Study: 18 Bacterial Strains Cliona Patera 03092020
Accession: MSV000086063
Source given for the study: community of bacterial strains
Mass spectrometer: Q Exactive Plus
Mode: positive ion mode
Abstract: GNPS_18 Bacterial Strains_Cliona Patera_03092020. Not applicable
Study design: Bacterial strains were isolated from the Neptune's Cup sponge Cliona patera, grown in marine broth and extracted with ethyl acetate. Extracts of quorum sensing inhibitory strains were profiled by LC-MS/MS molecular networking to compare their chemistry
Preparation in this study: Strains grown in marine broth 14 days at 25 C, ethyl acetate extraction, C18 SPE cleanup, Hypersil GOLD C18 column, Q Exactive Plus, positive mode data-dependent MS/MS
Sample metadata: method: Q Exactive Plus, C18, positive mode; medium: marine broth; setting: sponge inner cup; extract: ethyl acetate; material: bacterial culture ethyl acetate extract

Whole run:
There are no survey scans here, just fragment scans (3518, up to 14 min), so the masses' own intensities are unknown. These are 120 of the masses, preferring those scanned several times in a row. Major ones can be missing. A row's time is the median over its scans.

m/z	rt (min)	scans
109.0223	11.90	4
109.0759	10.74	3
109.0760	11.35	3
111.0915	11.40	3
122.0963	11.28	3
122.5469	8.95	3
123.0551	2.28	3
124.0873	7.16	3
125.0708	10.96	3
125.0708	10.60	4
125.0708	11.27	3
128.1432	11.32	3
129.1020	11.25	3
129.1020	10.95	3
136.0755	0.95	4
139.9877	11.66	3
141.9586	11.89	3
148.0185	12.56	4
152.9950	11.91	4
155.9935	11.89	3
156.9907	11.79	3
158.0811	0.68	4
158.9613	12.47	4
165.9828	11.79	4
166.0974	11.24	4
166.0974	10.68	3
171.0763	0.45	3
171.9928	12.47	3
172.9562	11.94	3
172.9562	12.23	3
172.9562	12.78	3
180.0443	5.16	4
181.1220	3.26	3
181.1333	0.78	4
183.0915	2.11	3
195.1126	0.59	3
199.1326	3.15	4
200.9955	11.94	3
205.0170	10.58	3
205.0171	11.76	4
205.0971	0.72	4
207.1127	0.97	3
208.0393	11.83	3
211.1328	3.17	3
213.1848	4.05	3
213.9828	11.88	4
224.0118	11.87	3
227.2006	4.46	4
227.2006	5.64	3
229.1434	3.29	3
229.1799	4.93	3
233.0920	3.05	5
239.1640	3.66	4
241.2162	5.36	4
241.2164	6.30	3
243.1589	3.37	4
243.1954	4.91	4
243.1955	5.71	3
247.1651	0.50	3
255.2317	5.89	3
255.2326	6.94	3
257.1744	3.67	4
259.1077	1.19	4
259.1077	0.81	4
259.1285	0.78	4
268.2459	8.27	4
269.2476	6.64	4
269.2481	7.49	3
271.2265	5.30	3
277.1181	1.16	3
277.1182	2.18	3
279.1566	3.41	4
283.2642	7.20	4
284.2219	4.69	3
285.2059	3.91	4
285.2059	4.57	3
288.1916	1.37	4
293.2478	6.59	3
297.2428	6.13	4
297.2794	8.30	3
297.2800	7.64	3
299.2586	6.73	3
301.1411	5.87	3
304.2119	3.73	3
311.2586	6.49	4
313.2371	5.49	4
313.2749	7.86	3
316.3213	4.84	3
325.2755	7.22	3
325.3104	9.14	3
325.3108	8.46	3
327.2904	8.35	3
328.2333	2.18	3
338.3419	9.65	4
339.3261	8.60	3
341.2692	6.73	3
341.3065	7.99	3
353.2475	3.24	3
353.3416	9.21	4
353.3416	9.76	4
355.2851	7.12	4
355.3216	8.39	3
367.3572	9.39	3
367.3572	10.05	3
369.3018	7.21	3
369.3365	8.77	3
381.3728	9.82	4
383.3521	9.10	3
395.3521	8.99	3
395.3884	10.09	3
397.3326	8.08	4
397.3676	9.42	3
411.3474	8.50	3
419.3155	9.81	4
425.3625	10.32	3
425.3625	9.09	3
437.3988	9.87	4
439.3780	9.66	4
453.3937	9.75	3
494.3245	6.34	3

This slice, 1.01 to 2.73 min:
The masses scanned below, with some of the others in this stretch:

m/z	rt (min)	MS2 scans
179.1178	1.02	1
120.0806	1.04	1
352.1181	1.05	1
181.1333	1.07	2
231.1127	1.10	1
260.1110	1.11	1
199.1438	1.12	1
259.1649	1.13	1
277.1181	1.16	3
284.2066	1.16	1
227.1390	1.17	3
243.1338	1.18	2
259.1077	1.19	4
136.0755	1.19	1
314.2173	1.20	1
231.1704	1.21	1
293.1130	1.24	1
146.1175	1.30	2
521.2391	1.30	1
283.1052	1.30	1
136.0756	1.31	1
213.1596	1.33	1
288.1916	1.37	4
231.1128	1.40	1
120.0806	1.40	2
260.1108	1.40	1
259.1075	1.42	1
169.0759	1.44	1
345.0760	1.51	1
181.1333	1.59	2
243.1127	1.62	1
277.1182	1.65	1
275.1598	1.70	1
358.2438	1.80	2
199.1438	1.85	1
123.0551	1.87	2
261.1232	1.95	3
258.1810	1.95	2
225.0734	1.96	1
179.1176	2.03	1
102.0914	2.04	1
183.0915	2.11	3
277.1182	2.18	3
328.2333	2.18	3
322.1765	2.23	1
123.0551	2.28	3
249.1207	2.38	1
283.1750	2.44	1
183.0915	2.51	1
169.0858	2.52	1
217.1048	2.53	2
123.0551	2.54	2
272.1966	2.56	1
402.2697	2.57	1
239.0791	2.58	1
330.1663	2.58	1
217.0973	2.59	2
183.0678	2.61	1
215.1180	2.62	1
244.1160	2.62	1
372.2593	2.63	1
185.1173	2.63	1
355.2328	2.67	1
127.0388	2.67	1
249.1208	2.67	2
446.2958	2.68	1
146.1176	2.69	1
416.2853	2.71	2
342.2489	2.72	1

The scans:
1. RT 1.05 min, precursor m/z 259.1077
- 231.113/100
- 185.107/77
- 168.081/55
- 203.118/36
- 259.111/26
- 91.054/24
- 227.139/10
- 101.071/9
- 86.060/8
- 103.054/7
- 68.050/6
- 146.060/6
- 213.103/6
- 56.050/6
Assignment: The ion is C14H15N2O3+.
Fragment ions: m/z 56.050 C3H6N+; m/z 68.050 C4H6N+; m/z 86.060 C4H8NO+; m/z 91.054 C7H7+; m/z 101.071 C4H9N2O+; m/z 103.054 C8H7+; m/z 146.060 C9H8NO+; m/z 168.081 C12H10N+; m/z 185.107 C12H13N2+; m/z 203.118 C12H15N2O+; m/z 213.103 C13H13N2O+; m/z 231.113 C13H15N2O2+

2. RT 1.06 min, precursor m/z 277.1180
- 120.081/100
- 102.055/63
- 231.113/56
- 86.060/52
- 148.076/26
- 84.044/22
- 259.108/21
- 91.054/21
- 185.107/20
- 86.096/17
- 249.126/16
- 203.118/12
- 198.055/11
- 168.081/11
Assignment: C14H17N2O4+; most likely C14H16N2O4 as [M+H]+. No structure assigned. Class: Carboxylic acids and derivatives.
Fragment ions: m/z 84.044 C4H6NO+; m/z 86.060 C4H8NO+; m/z 86.096 C5H12N+; m/z 91.054 C7H7+; m/z 102.055 C4H8NO2+; m/z 120.081 C8H10N+; m/z 148.076 C9H10NO+; m/z 168.081 C12H10N+; m/z 185.107 C12H13N2+; m/z 198.055 C12H8NO2+; m/z 203.118 C12H15N2O+; m/z 231.113 C13H15N2O2+; m/z 259.108 C14H15N2O3+

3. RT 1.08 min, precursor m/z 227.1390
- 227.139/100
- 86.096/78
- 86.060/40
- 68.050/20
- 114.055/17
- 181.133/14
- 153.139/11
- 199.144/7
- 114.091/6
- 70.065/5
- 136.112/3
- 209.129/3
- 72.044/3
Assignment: C11H19N2O3+; most likely C11H18N2O3 as [M+H]+. No structure assigned. Class: Carboxylic acids and derivatives.
Candidates for C11H18N2O3 [M+H]+, with the chance of each: 0.27 CC(C)CC1NC(=O)C2C(O)CCN2C1=O; 0.12 cyclo(L-Leu-L-4-Hyp), CC(C)CC1NC(=O)C2CC(O)CN2C1=O; 0.09 cyclo(2-Hydroxy-Pro-Leu), CC(C)CC1NC(=O)C2(O)CCCN2C1=O; 0.06 CCC(C)C1NC(=O)C2C(O)CCN2C1=O; 0.06 CC(C)CC1N=C(O)C2CCC(O)N2C1=O; 0.40 none of these
Fragment ions: m/z 68.050 C4H6N+; m/z 70.065 C4H8N+; m/z 86.060 C4H8NO+; m/z 86.096 C5H12N+; m/z 114.055 C5H8NO2+; m/z 114.091 C6H12NO+; m/z 136.112 C9H14N+; m/z 153.139 C9H17N2+; m/z 181.133 C10H17N2O+; m/z 199.144 C10H19N2O2+; m/z 209.129 C11H17N2O2+; m/z 227.139 C11H19N2O3+ precursor

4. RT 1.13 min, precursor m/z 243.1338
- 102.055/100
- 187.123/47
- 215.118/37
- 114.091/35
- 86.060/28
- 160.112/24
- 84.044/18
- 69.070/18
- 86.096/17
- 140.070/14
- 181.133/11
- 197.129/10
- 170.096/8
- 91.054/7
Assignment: Tentative composition C11H19N2O4+. Class: Carboxylic acids and derivatives.
Fragment ions: m/z 69.070 C5H9+; m/z 84.044 C4H6NO+; m/z 86.060 C4H8NO+; m/z 86.096 C5H12N+; m/z 91.054 C7H7+; m/z 102.055 C4H8NO2+; m/z 114.091 C6H12NO+; m/z 140.070 C7H10NO2+; m/z 181.133 C10H17N2O+; m/z 197.129 C10H17N2O2+

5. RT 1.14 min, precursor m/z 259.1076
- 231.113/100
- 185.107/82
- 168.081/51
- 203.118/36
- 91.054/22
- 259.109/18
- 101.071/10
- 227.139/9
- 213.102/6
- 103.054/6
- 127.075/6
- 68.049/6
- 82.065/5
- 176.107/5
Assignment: Appears at about the same time as scan 2, and the two masses fit one molecule, C14H16N2O4, as [M+H]+ there and [M+H-H2O]+ here. So this ion is probably C14H15N2O3+.
Fragment ions: m/z 68.049 C4H6N+; m/z 82.065 C5H8N+; m/z 91.054 C7H7+; m/z 101.071 C4H9N2O+; m/z 103.054 C8H7+; m/z 127.075 C7H11O2+; m/z 168.081 C12H10N+; m/z 176.107 C11H14NO+; m/z 185.107 C12H13N2+; m/z 203.118 C12H15N2O+; m/z 213.102 C13H13N2O+; m/z 231.113 C13H15N2O2+; m/z 259.109 C14H15N2O3+ precursor

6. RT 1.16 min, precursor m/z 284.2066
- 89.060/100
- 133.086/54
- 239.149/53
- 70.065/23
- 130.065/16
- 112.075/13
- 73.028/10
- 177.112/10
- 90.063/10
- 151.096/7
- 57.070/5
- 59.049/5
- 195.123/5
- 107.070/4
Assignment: The ion is C12H30NO6+. Class: Organooxygen compounds.
Fragment ions: m/z 57.070 C4H9+; m/z 59.049 C3H7O+; m/z 73.028 C3H5O2+; m/z 89.060 C4H9O2+; m/z 133.086 C6H13O3+; m/z 151.096 C6H15O4+; m/z 195.123 C8H19O5+; m/z 239.149 C10H23O6+

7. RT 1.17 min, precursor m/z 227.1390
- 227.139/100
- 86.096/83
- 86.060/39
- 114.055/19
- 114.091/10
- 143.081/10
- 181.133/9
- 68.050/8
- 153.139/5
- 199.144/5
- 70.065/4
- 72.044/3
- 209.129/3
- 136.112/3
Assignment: Neutral formula C11H18N2O3 ([M+H]+); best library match cyclo(L-Leu-L-4-Hyp), SMILES CC(C)CC1NC(=O)C2CC(O)CN2C1=O. Stereochemistry is not determined. (Carboxylic acids and derivatives).
Fragment ions: m/z 68.050 C4H6N+; m/z 86.060 C4H8NO+; m/z 86.096 C5H12N+; m/z 114.055 C5H8NO2+; m/z 114.091 C6H12NO+; m/z 136.112 C9H14N+; m/z 143.081 C6H11N2O2+; m/z 153.139 C9H17N2+; m/z 181.133 C10H17N2O+; m/z 199.144 C10H19N2O2+; m/z 227.139 C11H19N2O3+ precursor

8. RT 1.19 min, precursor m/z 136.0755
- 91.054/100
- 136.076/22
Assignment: The ion is C8H10NO+.
Fragment ions: m/z 91.054 C7H7+; m/z 136.076 C8H10NO+ precursor

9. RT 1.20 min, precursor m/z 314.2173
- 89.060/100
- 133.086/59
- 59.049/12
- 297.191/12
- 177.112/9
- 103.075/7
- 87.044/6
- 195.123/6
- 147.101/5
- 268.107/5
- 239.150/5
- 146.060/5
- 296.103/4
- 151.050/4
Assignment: C13H32NO7+; most likely C13H28O7 as [M+NH4]+. No structure assigned. Class: Organooxygen compounds.
Fragment ions: m/z 59.049 C3H7O+; m/z 87.044 C4H7O2+; m/z 89.060 C4H9O2+; m/z 103.075 C5H11O2+; m/z 133.086 C6H13O3+; m/z 147.101 C7H15O3+; m/z 195.123 C8H19O5+; m/z 239.150 C10H23O6+; m/z 297.191 C13H29O7+

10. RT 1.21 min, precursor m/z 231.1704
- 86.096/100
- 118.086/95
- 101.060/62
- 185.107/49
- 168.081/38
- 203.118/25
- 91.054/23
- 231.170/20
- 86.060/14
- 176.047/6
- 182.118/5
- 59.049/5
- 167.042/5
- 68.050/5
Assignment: C11H23N2O3+; most likely C11H22N2O3 as [M+H]+. No structure assigned. Class: Carboxylic acids and derivatives.
Fragment ions: m/z 59.049 C3H7O+; m/z 68.050 C4H6N+; m/z 86.060 C4H8NO+; m/z 86.096 C5H12N+; m/z 91.054 C7H7+; m/z 101.060 C5H9O2+; m/z 118.086 C5H12NO2+; m/z 182.118 C10H16NO2+; m/z 231.170 C11H23N2O3+ precursor

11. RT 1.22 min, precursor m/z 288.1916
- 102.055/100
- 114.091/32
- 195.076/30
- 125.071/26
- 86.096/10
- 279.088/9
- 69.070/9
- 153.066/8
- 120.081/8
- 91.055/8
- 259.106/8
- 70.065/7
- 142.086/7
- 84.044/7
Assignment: Tentative composition C13H26N3O4+. This spectrum alone may not be enough to confirm it.
Fragment ions: m/z 69.070 C5H9+; m/z 70.065 C4H8N+; m/z 84.044 C4H6NO+; m/z 86.096 C5H12N+; m/z 91.055 C7H7+; m/z 102.055 C4H8NO2+; m/z 114.091 C6H12NO+; m/z 120.081 C8H10N+; m/z 125.071 C6H9N2O+; m/z 142.086 C7H12NO2+; m/z 153.066 C7H9N2O2+

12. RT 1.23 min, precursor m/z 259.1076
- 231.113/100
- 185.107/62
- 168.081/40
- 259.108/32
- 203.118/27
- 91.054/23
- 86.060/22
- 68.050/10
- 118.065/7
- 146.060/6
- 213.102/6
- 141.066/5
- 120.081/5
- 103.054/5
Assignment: Comes out with scan 2, and the two masses fit one molecule, C14H16N2O4, as [M+H]+ there and [M+H-H2O]+ here. So this ion is probably C14H15N2O3+.
Fragment ions: m/z 68.050 C4H6N+; m/z 86.060 C4H8NO+; m/z 91.054 C7H7+; m/z 103.054 C8H7+; m/z 118.065 C8H8N+; m/z 120.081 C8H10N+; m/z 141.066 C6H9N2O2+; m/z 146.060 C9H8NO+; m/z 168.081 C12H10N+; m/z 185.107 C12H13N2+; m/z 203.118 C12H15N2O+; m/z 213.102 C13H13N2O+; m/z 231.113 C13H15N2O2+; m/z 259.108 C14H15N2O3+ precursor

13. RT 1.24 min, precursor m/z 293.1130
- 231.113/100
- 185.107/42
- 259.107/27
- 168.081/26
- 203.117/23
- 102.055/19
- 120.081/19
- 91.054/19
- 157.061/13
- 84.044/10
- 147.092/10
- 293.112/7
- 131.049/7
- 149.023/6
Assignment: C14H17N2O5+; most likely C14H16N2O5 as [M+H]+. No structure assigned.
Fragment ions: m/z 84.044 C4H6NO+; m/z 91.054 C7H7+; m/z 102.055 C4H8NO2+; m/z 120.081 C8H10N+; m/z 131.049 C9H7O+; m/z 147.092 C9H11N2+; m/z 149.023 C8H5O3+; m/z 157.061 C6H9N2O3+; m/z 168.081 C12H10N+; m/z 185.107 C12H13N2+; m/z 203.117 C12H15N2O+; m/z 231.113 C13H15N2O2+; m/z 293.112 C14H17N2O5+ precursor

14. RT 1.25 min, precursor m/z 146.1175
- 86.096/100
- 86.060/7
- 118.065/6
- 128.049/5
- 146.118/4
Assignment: The ion is C7H16NO2+. Class: Carboxylic acids and derivatives.
Fragment ions: m/z 86.060 C4H8NO+; m/z 86.096 C5H12N+; m/z 146.118 C7H16NO2+ precursor

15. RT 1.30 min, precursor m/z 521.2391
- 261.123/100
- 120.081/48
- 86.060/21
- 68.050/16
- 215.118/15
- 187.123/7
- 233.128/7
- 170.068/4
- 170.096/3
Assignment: The ion is C28H33N4O6+. Class: Carboxylic acids and derivatives.
Fragment ions: m/z 68.050 C4H6N+; m/z 86.060 C4H8NO+; m/z 120.081 C8H10N+; m/z 187.123 C12H15N2+; m/z 215.118 C13H15N2O+; m/z 233.128 C13H17N2O2+; m/z 261.123 C14H17N2O3+

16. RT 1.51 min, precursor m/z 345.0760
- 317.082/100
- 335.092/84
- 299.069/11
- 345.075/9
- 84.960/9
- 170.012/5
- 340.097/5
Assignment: Tentative composition C21H13O5+.
Fragment ions: m/z 299.069 C20H11O3+; m/z 317.082 C20H13O4+; m/z 345.075 C21H13O5+ precursor

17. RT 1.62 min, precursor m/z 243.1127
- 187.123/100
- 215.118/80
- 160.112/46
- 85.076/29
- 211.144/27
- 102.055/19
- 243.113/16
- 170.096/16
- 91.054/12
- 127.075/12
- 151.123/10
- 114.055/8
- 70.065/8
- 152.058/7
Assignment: The ion is C14H15N2O2+.
Fragment ions: m/z 70.065 C4H8N+; m/z 85.076 C4H9N2+; m/z 91.054 C7H7+; m/z 102.055 C4H8NO2+; m/z 114.055 C5H8NO2+; m/z 127.075 C7H11O2+; m/z 160.112 C11H14N+; m/z 170.096 C12H12N+; m/z 187.123 C12H15N2+; m/z 215.118 C13H15N2O+; m/z 243.113 C14H15N2O2+ precursor

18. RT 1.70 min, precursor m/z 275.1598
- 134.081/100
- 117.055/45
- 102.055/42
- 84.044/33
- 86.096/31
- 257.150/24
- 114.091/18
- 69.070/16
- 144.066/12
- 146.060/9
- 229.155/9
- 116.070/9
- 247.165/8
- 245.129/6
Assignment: C12H23N2O5+; most likely C12H22N2O5 as [M+H]+. No structure assigned. Class: Carboxylic acids and derivatives.
Fragment ions: m/z 69.070 C5H9+; m/z 84.044 C4H6NO+; m/z 86.096 C5H12N+; m/z 102.055 C4H8NO2+; m/z 114.091 C6H12NO+; m/z 116.070 C5H10NO2+; m/z 117.055 C5H9O3+; m/z 134.081 C5H12NO3+; m/z 144.066 C6H10NO3+; m/z 146.060 C9H8NO+; m/z 229.155 C11H21N2O3+; m/z 247.165 C11H23N2O4+; m/z 257.150 C12H21N2O4+

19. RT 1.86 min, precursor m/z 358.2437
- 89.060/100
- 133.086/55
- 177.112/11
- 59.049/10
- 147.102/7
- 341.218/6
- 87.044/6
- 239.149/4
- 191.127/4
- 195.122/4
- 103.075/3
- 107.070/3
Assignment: C15H36NO8+; most likely C15H32O8 as [M+NH4]+. No structure assigned. Class: Organooxygen compounds.
Fragment ions: m/z 59.049 C3H7O+; m/z 87.044 C4H7O2+; m/z 89.060 C4H9O2+; m/z 133.086 C6H13O3+; m/z 147.102 C7H15O3+; m/z 177.112 C8H17O4+; m/z 191.127 C9H19O4+; m/z 239.149 C10H23O6+; m/z 341.218 C15H33O8+

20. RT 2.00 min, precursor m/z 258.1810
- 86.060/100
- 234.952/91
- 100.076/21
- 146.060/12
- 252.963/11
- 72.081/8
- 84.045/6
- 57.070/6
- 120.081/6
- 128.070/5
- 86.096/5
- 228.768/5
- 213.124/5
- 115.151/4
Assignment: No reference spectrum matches. Formula: undetermined. Fragments with one fitting formula: 120.081 C8H10N+, 100.076 C5H10NO+, 86.060 C4H8NO+, 84.045 C4H6NO+, 72.081 C4H10N+, 57.070 C4H9+.

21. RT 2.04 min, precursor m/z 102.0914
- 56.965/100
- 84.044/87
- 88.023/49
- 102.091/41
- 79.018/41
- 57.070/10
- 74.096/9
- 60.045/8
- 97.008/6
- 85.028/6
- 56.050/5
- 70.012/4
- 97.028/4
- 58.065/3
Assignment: The ion is C5H12NO+. Much of the strong signal is not assigned to this ion.

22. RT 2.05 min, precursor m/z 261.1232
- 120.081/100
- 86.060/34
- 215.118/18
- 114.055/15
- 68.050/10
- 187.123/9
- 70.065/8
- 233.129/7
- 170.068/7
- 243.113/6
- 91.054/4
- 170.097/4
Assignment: Tentative: cyclo(-L-Phe-D-6-Hyp) (C14H16N2O3, [M+H]+), O=C1NC(Cc2ccccc2)C(=O)N2CCCC12O, or a close isomer. Could also be cyclo(Phe-4-Hyp) (O=C1NC(Cc2ccccc2)C(=O)N2CC(O)CC12). Class: Carboxylic acids and derivatives.
Fragment ions: m/z 68.050 C4H6N+; m/z 70.065 C4H8N+; m/z 86.060 C4H8NO+; m/z 91.054 C7H7+; m/z 114.055 C5H8NO2+; m/z 120.081 C8H10N+; m/z 170.097 C12H12N+; m/z 187.123 C12H15N2+; m/z 215.118 C13H15N2O+

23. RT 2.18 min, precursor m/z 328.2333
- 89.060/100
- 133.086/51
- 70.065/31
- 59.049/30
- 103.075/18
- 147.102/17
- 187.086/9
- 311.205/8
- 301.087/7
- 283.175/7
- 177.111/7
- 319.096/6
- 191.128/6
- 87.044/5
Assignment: The ion is C14H34NO7+. Class: Organooxygen compounds.
Fragment ions: m/z 59.049 C3H7O+; m/z 87.044 C4H7O2+; m/z 89.060 C4H9O2+; m/z 103.075 C5H11O2+; m/z 133.086 C6H13O3+; m/z 147.102 C7H15O3+; m/z 177.111 C8H17O4+; m/z 283.175 C12H27O7+; m/z 311.205 C14H31O7+

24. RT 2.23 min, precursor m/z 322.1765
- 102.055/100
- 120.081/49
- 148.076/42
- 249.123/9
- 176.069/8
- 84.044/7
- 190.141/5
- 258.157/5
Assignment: C16H24N3O4+; most likely C16H23N3O4 as [M+H]+. No structure assigned. Class: Carboxylic acids and derivatives.
Candidates for C16H23N3O4 [M+H]+, with the chance of each: 0.15 CN(C)C(=O)C(Cc1ccccc1)NC(=O)C1NCC(O)C1O (in silico); 0.03 CCNC(=O)C(Cc1ccccc1)NC(=O)C(N)CCC(=O)O (in silico); 0.82 none of these
Fragment ions: m/z 84.044 C4H6NO+; m/z 102.055 C4H8NO2+; m/z 120.081 C8H10N+; m/z 148.076 C9H10NO+; m/z 249.123 C13H17N2O3+

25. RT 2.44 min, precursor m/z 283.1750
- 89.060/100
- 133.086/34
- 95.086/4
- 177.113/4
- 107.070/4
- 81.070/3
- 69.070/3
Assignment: Level 3: C12H26O7 | [M+H]+ | Hexaethylene glycol or isomer | OCCOCCOCCOCCOCCOCCO. Compound class: Organic oxygen compounds > Organooxygen compounds.
Fragment ions: m/z 89.060 C4H9O2+; m/z 133.086 C6H13O3+; m/z 177.113 C8H17O4+

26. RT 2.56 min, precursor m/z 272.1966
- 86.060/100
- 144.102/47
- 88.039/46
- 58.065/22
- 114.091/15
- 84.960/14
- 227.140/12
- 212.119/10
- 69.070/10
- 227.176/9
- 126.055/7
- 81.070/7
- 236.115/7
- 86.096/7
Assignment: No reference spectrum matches. Ranked ion formulas (unconfirmed): C13H26N3O3+ 0.27. Fragments with one fitting formula: 144.102 C7H14NO2+, 88.039 C3H6NO2+, 86.096 C5H12N+, 86.060 C4H8NO+, 81.070 C6H9+, 69.070 C5H9+, 58.065 C3H8N+.

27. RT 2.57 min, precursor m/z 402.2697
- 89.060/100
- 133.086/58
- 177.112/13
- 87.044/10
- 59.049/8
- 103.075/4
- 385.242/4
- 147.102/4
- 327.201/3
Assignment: C17H40NO9+; most likely C17H36O9 as [M+NH4]+. No structure assigned. Class: Organooxygen compounds.
Candidates for C17H36O9 [M+NH4]+, with the chance of each: 0.23 COCCOCCOCCOCCOCCOCCOCCOCCO; 0.06 OCCOCCOCCOCCCOCCOCCOCCOCCO (in silico); 0.03 OCCOCCOCCCOCCOCCOCCOCCOCCO (in silico); 0.68 none of these
Fragment ions: m/z 59.049 C3H7O+; m/z 87.044 C4H7O2+; m/z 89.060 C4H9O2+; m/z 133.086 C6H13O3+; m/z 177.112 C8H17O4+

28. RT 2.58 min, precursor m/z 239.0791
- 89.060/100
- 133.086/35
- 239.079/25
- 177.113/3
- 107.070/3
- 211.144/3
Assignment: C12H12N2NaO2+; most likely C12H12N2O2 as [M+Na]+. No structure assigned. Another ion of the same compound would help confirm this.

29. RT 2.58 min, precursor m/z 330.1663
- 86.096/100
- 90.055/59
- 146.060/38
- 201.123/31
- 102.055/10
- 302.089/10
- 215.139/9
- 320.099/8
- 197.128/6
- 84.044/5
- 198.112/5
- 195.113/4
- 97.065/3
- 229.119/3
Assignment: C14H24N3O6+; most likely C14H23N3O6 as [M+H]+. No structure assigned.
Fragment ions: m/z 84.044 C4H6NO+; m/z 86.096 C5H12N+; m/z 90.055 C3H8NO2+; m/z 102.055 C4H8NO2+; m/z 146.060 C9H8NO+; m/z 195.113 C10H15N2O2+; m/z 197.128 C10H17N2O2+; m/z 198.112 C10H16NO3+; m/z 201.123 C9H17N2O3+; m/z 215.139 C10H19N2O3+

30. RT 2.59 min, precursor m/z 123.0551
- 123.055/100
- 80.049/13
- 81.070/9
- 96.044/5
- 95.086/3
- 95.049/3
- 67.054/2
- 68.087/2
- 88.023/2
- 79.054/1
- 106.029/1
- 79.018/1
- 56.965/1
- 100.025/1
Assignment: Nicotinamide, NC(=O)c1cccnc1; C6H6N2O, [M+H]+. No standard was run. Class: Pyridines and derivatives.
Candidates for C6H6N2O [M+H]+, with the chance of each: 0.94 Nicotinamide, NC(=O)c1cccnc1; 0.06 none of these
Fragment ions: m/z 67.054 C5H7+; m/z 79.018 C5H3O+; m/z 80.049 C5H6N+; m/z 96.044 C5H6NO+; m/z 106.029 C6H4NO+; m/z 123.055 C6H7N2O+ precursor

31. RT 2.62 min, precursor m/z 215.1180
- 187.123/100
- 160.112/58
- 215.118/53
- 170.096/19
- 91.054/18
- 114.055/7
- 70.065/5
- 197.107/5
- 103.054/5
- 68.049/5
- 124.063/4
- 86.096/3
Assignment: The ion is C13H15N2O+.
Fragment ions: m/z 68.049 C4H6N+; m/z 70.065 C4H8N+; m/z 91.054 C7H7+; m/z 103.054 C8H7+; m/z 160.112 C11H14N+; m/z 170.096 C12H12N+; m/z 187.123 C12H15N2+; m/z 197.107 C13H13N2+; m/z 215.118 C13H15N2O+ precursor

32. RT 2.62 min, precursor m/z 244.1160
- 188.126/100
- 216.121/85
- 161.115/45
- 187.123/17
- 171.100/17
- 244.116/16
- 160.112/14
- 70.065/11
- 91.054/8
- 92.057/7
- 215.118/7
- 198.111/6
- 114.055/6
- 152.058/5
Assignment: The ion is C14H15N2O2+. What was isolated is the M+1 isotope of that ion.

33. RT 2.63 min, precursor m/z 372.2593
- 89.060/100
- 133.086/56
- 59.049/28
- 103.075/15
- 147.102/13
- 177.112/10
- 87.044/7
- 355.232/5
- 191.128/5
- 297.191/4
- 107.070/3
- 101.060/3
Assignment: C16H38NO8+; most likely C16H34O8 as [M+NH4]+. No structure assigned. Class: Organooxygen compounds.
Candidates for C16H34O8 [M+NH4]+, with the chance of each: 0.08 COCCOCCOCCOCCOCCOCCOCCOC; 0.06 CC(O)COC(C)COCCOCCOCCOCCOCCO (in silico); 0.04 OCCCOCCOCCOCCOCCOCCOCCCO; 0.82 none of these
Fragment ions: m/z 59.049 C3H7O+; m/z 87.044 C4H7O2+; m/z 89.060 C4H9O2+; m/z 103.075 C5H11O2+; m/z 133.086 C6H13O3+; m/z 147.102 C7H15O3+; m/z 177.112 C8H17O4+; m/z 191.128 C9H19O4+; m/z 355.232 C16H35O8+

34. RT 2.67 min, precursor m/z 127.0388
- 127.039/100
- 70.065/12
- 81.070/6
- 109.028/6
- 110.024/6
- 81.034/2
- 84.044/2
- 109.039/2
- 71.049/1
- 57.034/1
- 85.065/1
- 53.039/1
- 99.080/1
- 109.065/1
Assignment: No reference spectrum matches. Formula: undetermined. Precursor loses H2O to 109.028, CH2O2 to 81.034. Fragments with one fitting formula: 81.034 C5H5O+, 71.049 C4H7O+, 57.034 C3H5O+, 53.039 C4H5+.

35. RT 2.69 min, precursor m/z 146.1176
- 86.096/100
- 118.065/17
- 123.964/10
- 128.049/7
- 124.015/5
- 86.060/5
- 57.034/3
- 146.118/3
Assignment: Tentative composition C7H16NO2+. Possibly formed in the source.
Fragment ions: m/z 86.060 C4H8NO+; m/z 86.096 C5H12N+; m/z 146.118 C7H16NO2+ precursor

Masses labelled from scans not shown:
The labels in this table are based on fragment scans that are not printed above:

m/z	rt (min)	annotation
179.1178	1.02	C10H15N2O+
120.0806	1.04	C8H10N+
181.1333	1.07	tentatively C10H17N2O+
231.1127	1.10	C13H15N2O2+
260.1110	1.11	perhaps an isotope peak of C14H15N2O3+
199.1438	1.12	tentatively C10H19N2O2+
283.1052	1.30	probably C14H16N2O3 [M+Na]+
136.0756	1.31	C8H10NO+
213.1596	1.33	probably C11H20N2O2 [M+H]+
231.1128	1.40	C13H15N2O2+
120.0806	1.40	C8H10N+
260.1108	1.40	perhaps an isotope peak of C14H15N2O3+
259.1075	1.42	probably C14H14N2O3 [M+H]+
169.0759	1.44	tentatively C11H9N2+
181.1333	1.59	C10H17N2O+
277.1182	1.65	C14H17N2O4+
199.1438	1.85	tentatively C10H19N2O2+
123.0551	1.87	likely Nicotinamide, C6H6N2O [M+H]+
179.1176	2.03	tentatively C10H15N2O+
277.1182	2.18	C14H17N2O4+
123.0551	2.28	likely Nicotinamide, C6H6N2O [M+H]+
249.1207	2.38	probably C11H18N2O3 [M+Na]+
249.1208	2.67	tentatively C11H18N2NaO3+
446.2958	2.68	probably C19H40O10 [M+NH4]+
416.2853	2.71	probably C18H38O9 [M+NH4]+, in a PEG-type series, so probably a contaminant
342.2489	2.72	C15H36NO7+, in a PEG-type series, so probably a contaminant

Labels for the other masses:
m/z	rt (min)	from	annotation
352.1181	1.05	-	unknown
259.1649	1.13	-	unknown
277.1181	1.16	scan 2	probably C14H16N2O4 [M+H]+
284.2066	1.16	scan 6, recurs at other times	C12H30NO6+ (perhaps background, or a peak's tail)
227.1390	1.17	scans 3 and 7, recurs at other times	putatively cyclo(L-Leu-L-4-Hyp) or an isomer, C11H18N2O3 [M+H]+ (perhaps background, or a peak's tail)
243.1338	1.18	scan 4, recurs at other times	tentatively C11H19N2O4+ (perhaps background, or a peak's tail)
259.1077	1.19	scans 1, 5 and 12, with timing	probably [M+H-H2O]+ of the molecule that gives 277.1181 (C14H16N2O4)
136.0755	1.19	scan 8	C8H10NO+
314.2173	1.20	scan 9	probably C13H28O7 [M+NH4]+
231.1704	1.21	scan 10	probably C11H22N2O3 [M+H]+
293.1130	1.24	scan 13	probably C14H16N2O5 [M+H]+
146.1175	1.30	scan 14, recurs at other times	C7H16NO2+ (perhaps background, or a peak's tail)
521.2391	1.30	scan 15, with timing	probably [2M+H]+ of the molecule that gives 283.1052 (C14H16N2O3)
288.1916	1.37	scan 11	tentatively C13H26N3O4+
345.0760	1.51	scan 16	tentatively C21H13O5+
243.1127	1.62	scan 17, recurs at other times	C14H15N2O2+ (perhaps background, or a peak's tail)
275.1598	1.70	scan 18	probably C12H22N2O5 [M+H]+
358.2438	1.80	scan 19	probably C15H32O8 [M+NH4]+
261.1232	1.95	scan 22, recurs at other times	tentatively cyclo(-L-Phe-D-6-Hyp) or an isomer, C14H16N2O3 [M+H]+ (perhaps background, or a peak's tail)
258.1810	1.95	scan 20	unknown
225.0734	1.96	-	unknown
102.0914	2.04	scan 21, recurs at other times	probably C5H12NO+ (the spectrum may be mixed) (perhaps background, or a peak's tail)
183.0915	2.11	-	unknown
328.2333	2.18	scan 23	C14H34NO7+, in a PEG-type series, so probably a contaminant
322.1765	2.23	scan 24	probably C16H23N3O4 [M+H]+
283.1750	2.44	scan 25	tentatively Hexaethylene glycol or an isomer, C12H26O7 [M+H]+, usually a lab contaminant
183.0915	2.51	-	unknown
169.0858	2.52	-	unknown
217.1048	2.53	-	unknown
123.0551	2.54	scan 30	Nicotinamide, C6H6N2O [M+H]+
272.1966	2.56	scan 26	unknown
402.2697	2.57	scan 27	probably C17H36O9 [M+NH4]+
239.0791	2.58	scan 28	probably C12H12N2O2 [M+Na]+
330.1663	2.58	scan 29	probably C14H23N3O6 [M+H]+
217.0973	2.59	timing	probably [M+H]+ of the molecule that gives 239.0791 (C12H12N2O2)
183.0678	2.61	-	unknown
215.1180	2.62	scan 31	C13H15N2O+
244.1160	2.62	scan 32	perhaps an isotope peak of C14H15N2O2+
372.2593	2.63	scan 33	probably C16H34O8 [M+NH4]+, in a PEG-type series, so probably a contaminant
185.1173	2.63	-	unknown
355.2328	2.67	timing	probably [M+H]+ of the molecule that gives 372.2593 (C16H34O8), in a PEG-type series, so probably a contaminant
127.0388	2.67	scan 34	unknown
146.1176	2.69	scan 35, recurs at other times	tentatively C7H16NO2+ (perhaps background, or a peak's tail)

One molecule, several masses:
- At 1.16 min, 2 masses probably come from one molecule, C14H16N2O4: 277.1181 [M+H]+ and 259.1077 [M+H-H2O]+.
- At 1.30 min, 2 masses probably come from one molecule, C14H16N2O3: 283.1052 [M+Na]+ and 521.2391 [2M+H]+.
- At 2.58 min, 2 masses probably come from one molecule, C12H12N2O2: 239.0791 [M+Na]+ and 217.0973 [M+H]+.
- At 2.63 min, 2 masses probably come from one molecule, C16H34O8, in a PEG-type series, so probably a contaminant: 372.2593 [M+NH4]+ and 355.2328 [M+H]+.